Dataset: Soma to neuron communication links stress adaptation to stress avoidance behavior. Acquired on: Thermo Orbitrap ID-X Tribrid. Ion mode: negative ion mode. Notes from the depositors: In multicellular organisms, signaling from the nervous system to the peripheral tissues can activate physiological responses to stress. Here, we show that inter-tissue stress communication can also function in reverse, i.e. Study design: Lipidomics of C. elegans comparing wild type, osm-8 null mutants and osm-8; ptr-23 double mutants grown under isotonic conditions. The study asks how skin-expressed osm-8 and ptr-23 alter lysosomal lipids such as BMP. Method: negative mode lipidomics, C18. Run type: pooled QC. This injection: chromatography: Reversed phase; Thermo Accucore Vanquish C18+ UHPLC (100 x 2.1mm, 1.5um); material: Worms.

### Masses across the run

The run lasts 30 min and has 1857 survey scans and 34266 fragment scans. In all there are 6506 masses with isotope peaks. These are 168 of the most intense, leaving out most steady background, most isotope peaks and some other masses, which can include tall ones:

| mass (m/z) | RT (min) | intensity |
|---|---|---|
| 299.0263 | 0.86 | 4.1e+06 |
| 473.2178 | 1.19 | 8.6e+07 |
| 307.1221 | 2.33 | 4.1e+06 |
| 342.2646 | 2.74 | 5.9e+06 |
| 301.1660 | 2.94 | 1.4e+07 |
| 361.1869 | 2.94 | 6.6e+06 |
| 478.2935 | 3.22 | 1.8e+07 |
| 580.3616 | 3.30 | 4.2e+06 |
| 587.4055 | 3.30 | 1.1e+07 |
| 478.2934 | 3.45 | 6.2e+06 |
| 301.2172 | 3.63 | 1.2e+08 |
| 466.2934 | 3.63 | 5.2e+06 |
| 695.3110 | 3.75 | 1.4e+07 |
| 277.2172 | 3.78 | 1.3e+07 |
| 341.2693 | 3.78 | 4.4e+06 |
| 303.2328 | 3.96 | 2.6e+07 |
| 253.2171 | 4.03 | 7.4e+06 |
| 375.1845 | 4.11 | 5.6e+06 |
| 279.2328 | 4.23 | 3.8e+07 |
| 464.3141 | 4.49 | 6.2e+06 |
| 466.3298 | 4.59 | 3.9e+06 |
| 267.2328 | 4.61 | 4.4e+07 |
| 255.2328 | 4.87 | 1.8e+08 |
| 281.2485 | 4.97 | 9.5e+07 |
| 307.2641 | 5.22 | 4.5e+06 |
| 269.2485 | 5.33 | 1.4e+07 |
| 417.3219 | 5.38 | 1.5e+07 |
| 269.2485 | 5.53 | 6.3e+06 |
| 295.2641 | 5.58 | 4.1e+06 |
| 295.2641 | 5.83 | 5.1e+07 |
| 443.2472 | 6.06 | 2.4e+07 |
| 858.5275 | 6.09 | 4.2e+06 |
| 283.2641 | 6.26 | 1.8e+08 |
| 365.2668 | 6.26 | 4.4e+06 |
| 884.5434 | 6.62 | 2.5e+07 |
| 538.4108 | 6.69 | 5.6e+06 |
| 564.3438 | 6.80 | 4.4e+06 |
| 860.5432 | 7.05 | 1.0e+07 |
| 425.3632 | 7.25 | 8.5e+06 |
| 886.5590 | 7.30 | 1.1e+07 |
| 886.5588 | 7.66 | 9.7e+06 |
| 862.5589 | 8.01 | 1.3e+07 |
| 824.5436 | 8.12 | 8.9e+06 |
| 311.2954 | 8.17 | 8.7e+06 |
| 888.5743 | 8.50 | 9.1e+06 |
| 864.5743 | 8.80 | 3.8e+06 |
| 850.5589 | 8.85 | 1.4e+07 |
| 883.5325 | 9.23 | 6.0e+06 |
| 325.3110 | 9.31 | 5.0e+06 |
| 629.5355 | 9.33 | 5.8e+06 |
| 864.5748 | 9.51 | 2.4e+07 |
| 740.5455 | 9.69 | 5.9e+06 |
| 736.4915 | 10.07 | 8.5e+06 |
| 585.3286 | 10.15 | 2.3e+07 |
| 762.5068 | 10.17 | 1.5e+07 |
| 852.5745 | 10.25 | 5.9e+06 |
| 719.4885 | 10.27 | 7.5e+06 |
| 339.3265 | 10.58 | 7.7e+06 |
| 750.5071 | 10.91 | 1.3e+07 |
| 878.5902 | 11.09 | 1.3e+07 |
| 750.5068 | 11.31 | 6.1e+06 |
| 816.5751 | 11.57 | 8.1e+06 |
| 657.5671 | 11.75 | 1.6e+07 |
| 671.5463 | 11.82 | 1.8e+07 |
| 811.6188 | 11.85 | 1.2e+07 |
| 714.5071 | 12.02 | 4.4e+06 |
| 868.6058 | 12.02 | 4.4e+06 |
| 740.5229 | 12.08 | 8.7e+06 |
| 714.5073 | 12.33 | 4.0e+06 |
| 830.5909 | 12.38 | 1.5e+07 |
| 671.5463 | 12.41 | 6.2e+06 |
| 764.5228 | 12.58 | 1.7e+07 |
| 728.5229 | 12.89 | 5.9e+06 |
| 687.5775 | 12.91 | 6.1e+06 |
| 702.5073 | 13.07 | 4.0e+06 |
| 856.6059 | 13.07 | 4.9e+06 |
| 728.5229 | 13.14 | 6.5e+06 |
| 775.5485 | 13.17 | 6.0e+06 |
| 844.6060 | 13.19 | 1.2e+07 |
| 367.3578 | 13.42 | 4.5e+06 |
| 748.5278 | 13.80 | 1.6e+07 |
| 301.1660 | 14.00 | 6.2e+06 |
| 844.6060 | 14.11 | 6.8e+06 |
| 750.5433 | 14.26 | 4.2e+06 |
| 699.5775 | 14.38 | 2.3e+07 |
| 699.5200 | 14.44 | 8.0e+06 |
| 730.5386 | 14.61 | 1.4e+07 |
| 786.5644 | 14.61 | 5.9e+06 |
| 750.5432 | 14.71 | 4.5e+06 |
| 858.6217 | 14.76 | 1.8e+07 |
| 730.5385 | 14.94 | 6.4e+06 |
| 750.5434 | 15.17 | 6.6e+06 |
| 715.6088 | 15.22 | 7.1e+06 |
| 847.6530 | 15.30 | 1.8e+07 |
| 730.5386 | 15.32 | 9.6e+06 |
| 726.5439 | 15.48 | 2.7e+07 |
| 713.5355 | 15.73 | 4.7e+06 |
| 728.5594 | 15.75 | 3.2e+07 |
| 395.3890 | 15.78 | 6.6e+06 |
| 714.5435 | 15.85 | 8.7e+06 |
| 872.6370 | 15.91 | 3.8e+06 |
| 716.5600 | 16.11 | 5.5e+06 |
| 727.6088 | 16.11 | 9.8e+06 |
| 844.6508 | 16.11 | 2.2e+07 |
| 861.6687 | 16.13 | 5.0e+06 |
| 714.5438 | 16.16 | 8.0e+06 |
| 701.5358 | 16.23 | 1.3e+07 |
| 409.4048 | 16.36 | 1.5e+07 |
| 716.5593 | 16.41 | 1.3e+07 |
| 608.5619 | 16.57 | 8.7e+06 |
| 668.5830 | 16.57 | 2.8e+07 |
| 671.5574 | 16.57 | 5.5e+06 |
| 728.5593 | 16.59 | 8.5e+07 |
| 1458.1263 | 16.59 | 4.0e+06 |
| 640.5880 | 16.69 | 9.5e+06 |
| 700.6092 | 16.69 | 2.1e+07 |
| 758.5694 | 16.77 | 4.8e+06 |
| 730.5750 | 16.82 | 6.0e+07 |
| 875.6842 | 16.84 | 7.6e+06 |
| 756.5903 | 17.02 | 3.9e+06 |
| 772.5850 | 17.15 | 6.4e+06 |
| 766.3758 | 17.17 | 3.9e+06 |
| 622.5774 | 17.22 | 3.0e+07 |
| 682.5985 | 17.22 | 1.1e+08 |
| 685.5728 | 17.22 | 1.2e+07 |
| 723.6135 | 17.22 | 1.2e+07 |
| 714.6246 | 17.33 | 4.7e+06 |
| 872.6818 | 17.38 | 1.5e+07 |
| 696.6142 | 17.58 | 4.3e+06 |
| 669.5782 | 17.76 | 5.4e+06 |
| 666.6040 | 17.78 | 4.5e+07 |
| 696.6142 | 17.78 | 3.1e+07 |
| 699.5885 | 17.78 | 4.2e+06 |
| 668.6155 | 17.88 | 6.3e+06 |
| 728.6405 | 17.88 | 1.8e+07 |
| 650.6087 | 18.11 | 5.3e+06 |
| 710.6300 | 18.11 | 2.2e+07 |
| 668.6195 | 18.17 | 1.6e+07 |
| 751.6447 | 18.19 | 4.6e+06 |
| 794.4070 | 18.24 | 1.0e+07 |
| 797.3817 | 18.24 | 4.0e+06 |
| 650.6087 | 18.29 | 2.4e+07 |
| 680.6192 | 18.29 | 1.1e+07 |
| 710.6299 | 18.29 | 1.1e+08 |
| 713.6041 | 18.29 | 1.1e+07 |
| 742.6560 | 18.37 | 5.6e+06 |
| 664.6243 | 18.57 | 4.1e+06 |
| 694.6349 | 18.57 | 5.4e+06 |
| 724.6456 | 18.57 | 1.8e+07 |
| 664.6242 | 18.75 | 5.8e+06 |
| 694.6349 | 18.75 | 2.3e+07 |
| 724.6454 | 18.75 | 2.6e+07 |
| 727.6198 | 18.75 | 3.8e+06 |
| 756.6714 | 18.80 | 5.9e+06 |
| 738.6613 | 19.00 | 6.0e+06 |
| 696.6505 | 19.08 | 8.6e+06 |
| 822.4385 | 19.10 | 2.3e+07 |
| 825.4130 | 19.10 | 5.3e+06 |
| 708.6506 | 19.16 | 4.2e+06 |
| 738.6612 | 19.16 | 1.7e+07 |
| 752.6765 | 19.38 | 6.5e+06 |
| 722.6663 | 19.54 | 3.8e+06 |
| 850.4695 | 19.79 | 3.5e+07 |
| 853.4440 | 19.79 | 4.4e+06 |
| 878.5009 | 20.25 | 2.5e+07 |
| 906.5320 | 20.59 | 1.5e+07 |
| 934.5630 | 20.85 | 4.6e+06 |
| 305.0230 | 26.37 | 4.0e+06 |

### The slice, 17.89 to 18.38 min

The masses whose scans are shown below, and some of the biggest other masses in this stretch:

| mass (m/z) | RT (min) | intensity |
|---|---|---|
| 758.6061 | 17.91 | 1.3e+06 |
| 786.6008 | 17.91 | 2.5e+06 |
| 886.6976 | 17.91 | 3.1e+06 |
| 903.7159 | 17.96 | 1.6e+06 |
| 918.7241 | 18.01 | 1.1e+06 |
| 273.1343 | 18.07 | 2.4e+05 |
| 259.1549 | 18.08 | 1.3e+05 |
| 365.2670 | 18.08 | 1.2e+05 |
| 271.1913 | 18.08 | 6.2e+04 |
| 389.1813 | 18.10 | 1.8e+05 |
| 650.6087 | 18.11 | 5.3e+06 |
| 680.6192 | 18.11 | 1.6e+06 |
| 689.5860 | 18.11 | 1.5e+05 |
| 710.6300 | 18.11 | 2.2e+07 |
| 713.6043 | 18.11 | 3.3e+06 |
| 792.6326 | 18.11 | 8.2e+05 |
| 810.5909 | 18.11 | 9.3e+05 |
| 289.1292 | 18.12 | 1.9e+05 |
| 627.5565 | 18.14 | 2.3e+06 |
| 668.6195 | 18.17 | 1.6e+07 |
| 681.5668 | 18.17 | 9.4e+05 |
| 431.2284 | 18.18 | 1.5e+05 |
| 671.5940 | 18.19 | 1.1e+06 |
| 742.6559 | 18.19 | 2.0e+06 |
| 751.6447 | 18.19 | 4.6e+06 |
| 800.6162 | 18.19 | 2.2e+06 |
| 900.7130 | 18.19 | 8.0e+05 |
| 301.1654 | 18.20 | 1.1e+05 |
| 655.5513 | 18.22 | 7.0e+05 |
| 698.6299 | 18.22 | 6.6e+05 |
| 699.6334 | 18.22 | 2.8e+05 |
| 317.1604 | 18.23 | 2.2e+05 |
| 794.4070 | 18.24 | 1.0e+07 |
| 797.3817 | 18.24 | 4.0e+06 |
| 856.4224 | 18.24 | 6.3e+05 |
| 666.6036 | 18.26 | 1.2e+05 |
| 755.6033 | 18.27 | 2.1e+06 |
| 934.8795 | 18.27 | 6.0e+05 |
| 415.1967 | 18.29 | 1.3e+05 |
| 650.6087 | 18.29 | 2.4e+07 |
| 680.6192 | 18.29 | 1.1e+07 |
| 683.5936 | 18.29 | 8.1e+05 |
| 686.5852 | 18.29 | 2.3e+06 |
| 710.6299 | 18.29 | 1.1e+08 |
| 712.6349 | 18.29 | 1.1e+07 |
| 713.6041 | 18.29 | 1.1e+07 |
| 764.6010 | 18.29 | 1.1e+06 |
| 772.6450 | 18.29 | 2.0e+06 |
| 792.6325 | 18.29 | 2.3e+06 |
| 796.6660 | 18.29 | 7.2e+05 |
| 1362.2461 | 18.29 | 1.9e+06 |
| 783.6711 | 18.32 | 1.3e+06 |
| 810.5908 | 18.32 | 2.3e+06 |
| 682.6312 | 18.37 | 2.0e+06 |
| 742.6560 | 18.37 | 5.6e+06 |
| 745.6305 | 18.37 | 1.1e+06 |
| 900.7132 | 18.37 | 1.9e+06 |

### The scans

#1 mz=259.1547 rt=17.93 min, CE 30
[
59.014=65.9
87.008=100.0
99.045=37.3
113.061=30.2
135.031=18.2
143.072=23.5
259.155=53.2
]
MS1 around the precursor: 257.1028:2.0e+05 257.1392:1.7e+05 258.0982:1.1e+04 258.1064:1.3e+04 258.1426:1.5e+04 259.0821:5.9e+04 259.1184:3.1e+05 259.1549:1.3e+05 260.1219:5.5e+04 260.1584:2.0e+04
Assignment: Ion formula C13H23O5-; adduct and structure open. Estimated probability 0.99.

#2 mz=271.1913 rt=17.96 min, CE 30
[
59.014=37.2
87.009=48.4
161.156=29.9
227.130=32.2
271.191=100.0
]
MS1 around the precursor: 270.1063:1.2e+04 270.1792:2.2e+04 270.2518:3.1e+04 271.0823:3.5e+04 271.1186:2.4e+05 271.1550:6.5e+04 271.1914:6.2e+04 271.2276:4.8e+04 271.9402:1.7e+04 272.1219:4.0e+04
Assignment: Ion formula C15H27O4-; adduct and structure open. Estimated probability 0.93.

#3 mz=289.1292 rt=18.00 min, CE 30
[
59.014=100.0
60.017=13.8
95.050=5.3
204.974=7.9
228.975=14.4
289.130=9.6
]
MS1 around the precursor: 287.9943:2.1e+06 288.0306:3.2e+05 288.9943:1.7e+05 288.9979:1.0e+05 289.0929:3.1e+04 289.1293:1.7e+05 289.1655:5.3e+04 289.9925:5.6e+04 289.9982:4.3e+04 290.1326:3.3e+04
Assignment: Tentative composition C13H21O7-. This scan alone may not settle the call. Estimated probability 0.79. The spectrum may be mixed.

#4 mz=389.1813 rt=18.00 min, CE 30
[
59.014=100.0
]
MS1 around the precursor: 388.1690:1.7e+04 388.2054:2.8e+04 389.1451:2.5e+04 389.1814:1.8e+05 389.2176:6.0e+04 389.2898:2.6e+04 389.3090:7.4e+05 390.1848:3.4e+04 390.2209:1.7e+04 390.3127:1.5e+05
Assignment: Tentative composition C18H29O9-. Estimated probability 0.67. The spectrum may be mixed.

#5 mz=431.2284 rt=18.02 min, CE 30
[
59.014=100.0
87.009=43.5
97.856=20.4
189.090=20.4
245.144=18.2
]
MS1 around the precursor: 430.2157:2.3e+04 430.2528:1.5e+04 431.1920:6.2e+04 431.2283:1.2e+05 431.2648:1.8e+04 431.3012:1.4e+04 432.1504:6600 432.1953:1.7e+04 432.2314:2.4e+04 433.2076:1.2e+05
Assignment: Ion formula C21H35O9-; adduct and structure open. This scan alone may not settle the call. Estimated probability 0.98.

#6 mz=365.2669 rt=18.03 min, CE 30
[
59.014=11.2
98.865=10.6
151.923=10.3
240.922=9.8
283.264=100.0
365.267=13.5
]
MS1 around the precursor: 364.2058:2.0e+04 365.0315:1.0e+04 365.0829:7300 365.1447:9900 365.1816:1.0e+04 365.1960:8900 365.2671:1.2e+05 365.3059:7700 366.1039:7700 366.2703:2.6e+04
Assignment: Formula candidates: C20H36F3O2- 0.14.

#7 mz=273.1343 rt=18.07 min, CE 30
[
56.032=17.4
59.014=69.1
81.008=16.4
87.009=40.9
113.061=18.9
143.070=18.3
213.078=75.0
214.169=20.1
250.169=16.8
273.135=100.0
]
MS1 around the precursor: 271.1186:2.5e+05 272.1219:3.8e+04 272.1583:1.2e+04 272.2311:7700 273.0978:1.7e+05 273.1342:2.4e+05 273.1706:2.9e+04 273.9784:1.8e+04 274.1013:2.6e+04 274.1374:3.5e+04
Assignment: Ion formula C13H21O6-; adduct and structure open.

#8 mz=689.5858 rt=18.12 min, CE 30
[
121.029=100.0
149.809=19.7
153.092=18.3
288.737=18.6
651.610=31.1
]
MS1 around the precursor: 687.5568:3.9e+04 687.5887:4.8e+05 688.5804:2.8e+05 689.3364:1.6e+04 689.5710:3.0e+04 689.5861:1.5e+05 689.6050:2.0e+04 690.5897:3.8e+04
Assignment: No confident match or formula.

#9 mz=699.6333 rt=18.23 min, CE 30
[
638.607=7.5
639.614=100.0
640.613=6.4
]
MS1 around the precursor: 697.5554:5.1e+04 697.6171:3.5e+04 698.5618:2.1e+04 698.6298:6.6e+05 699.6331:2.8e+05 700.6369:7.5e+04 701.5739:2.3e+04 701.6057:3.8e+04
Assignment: Losses from the precursor: C2H4O2 to 639.614. Ion formula C42H84NO6-; adduct and structure open. What was isolated is the M+1 isotope of that ion.

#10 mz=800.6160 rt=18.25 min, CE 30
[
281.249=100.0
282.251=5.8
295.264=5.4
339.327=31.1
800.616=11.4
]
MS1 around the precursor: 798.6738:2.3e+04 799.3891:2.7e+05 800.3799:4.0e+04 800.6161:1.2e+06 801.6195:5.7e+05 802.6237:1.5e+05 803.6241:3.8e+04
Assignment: phosphatidylethanolamine; PE 18:1_22:0; C45H88NO8P; [M-H]-.

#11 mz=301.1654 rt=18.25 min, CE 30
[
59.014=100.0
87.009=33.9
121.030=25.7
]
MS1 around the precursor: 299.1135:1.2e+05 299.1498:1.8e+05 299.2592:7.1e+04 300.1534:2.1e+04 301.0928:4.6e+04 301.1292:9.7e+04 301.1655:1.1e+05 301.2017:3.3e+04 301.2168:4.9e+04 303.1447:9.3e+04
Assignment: Ion formula C15H25O6-; adduct and structure open. Estimated probability 0.99.

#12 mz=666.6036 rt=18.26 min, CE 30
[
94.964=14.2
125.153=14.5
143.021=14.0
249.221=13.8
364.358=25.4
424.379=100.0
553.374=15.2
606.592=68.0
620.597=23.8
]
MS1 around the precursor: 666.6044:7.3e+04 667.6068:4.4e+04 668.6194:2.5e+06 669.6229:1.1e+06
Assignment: Ion formula C41H80NO5-; adduct and structure open. Estimated probability 0.99.

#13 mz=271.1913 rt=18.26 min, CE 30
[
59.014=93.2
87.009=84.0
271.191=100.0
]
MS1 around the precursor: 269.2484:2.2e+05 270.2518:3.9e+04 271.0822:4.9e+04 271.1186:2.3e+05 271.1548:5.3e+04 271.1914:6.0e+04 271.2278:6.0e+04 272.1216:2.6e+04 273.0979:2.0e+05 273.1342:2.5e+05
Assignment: Ion formula C15H27O4-; adduct and structure open. Estimated probability 0.99.

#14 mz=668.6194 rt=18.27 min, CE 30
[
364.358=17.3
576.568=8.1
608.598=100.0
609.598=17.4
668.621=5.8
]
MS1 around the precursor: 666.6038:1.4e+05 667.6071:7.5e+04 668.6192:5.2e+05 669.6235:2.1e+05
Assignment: [M+CH3COO]- of Cer 39:0;O2, C39H79NO3. Estimated probability 0.97.

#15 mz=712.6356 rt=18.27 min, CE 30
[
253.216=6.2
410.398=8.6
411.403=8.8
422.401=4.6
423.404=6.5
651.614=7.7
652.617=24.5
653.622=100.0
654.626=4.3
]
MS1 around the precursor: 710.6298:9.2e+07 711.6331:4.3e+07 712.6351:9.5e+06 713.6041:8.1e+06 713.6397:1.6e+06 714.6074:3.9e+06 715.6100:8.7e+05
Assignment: Tentative composition C43H84NO6-. What was isolated is the M+2 isotope of that ion.

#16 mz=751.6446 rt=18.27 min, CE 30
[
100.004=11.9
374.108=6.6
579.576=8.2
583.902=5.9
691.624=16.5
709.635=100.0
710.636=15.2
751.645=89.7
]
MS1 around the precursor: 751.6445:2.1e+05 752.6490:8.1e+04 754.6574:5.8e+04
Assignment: Ion formula C46H87O7-; adduct and structure open. Estimated probability 0.96.

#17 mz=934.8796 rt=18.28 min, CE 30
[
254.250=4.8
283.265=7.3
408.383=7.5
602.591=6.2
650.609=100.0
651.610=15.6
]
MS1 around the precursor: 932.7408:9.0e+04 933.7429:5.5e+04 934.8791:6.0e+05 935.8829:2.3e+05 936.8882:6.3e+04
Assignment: Tentative composition C59H116NO6-. Estimated probability 0.82.

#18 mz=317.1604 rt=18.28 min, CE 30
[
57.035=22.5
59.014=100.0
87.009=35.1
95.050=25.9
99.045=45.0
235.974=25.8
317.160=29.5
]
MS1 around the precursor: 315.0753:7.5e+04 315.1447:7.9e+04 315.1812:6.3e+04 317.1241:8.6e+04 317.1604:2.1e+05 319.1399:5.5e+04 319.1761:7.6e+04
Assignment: Tentative composition C15H25O7-. Estimated probability 0.84.

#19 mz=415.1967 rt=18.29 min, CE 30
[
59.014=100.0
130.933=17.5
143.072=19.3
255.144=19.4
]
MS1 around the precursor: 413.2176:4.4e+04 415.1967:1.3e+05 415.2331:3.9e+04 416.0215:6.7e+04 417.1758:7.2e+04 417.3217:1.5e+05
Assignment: Ion formula C20H31O9-; adduct and structure open. Estimated probability 0.93.

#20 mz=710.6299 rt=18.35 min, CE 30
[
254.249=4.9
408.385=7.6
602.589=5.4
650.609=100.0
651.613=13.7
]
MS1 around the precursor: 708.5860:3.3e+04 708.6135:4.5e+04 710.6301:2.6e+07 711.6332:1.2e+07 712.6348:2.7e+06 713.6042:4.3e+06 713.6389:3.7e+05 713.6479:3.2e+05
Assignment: Ion formula C43H84NO6-; adduct and structure open. Estimated probability 1.00.

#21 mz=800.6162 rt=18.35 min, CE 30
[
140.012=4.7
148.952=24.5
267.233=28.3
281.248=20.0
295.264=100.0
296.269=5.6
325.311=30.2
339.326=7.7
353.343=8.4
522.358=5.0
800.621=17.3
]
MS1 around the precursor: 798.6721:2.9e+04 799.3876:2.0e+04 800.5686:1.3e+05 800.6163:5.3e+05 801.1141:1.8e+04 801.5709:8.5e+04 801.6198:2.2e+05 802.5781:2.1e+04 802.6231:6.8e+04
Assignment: The fragments point to phosphatidylethanolamine: PE 19:1_21:0, C45H88NO8P, [M-H]-.

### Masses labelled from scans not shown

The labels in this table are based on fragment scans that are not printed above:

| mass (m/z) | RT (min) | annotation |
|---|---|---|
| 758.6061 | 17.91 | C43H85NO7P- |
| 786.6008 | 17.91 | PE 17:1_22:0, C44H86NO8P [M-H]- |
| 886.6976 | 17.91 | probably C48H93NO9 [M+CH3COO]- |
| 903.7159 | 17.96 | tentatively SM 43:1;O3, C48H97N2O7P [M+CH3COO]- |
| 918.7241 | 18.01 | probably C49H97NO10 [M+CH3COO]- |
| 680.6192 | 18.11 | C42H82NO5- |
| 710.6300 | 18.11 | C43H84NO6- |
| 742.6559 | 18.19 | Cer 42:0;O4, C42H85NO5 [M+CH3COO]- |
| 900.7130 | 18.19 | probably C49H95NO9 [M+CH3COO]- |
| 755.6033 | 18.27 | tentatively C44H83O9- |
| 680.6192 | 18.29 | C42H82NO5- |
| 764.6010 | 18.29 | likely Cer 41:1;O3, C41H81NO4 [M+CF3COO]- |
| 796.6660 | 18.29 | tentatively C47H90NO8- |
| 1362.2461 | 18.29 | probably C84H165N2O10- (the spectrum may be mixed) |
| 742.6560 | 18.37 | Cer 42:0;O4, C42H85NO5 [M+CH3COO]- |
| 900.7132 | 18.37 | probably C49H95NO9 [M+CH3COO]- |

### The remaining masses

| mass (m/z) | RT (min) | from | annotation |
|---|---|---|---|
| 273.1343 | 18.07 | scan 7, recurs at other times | probably C13H21O6- (perhaps background, or a peak's tail) |
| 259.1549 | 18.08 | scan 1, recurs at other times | C13H23O5- (perhaps background, or a peak's tail) |
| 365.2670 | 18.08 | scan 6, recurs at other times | no label (perhaps background, or a peak's tail) |
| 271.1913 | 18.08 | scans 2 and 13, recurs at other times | C15H27O4- (perhaps background, or a peak's tail) |
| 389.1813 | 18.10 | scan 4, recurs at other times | tentatively C18H29O9- (the spectrum may be mixed) (perhaps background, or a peak's tail) |
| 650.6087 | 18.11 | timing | probably [M-H]- of the molecule that gives 710.6300 (C41H81NO4) |
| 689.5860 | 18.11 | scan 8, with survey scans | probably an isotope peak of 686.5853 |
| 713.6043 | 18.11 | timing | probably [M+NO3]- of the molecule that gives 710.6300 (C41H81NO4) |
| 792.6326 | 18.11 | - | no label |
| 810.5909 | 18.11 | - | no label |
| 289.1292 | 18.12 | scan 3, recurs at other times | tentatively C13H21O7- (the spectrum may be mixed) (perhaps background, or a peak's tail) |
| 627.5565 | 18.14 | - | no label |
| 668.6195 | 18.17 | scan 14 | Cer 39:0;O2, C39H79NO3 [M+CH3COO]- |
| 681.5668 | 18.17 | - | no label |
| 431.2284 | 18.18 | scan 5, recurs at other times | probably C21H35O9- (perhaps background, or a peak's tail) |
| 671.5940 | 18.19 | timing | probably [M+NO3]- of the molecule that gives 668.6195 (Cer 39:0;O2) |
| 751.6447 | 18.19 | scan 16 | C46H87O7- |
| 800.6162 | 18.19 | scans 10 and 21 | PE 18:1_22:0, C45H88NO8P [M-H]- |
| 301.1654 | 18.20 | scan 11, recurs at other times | C15H25O6- (perhaps background, or a peak's tail) |
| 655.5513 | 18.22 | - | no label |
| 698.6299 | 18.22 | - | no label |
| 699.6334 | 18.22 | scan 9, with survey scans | probably an isotope peak of 698.6299 |
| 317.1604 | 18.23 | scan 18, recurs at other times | tentatively C15H25O7- (perhaps background, or a peak's tail) |
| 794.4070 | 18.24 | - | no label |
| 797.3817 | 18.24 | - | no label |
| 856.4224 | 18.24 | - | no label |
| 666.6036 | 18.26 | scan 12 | C41H80NO5- |
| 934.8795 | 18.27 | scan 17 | tentatively C59H116NO6- |
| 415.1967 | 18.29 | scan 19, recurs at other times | C20H31O9- (perhaps background, or a peak's tail) |
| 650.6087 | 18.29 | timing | probably [M-H]- of the molecule that gives 764.6010 (likely Cer 41:1;O3) |
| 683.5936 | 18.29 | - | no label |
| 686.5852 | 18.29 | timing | probably [M+Cl]- of the molecule that gives 764.6010 (likely Cer 41:1;O3) |
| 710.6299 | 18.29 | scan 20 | C43H84NO6- |
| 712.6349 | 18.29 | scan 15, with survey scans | probably an isotope peak of 710.6299 |
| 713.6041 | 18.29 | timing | probably [M+NO3]- of the molecule that gives 764.6010 (likely Cer 41:1;O3) |
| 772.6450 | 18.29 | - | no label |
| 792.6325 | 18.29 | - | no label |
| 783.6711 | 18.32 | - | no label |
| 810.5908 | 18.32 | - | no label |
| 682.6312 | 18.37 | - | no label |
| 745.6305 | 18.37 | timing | probably [M+NO3]- of the molecule that gives 742.6560 (Cer 42:0;O4) |

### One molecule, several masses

- At 18.11 min, 3 masses probably come from one molecule, C41H81NO4: 710.6300 [M+CH3COO]-, 650.6087 [M-H]- and 713.6043 [M+NO3]-.
- At 18.17 min, 2 masses probably come from one molecule, Cer 39:0;O2 (C39H79NO3): 668.6195 [M+CH3COO]- and 671.5940 [M+NO3]-.
- At 18.29 min, 4 masses probably come from one molecule, likely Cer 41:1;O3 (C41H81NO4): 764.6010 [M+CF3COO]-, 650.6087 [M-H]-, 686.5852 [M+Cl]- and 713.6041 [M+NO3]-.
- At 18.37 min, 2 masses probably come from one molecule, Cer 42:0;O4 (C42H85NO5): 742.6560 [M+CH3COO]- and 745.6305 [M+NO3]-.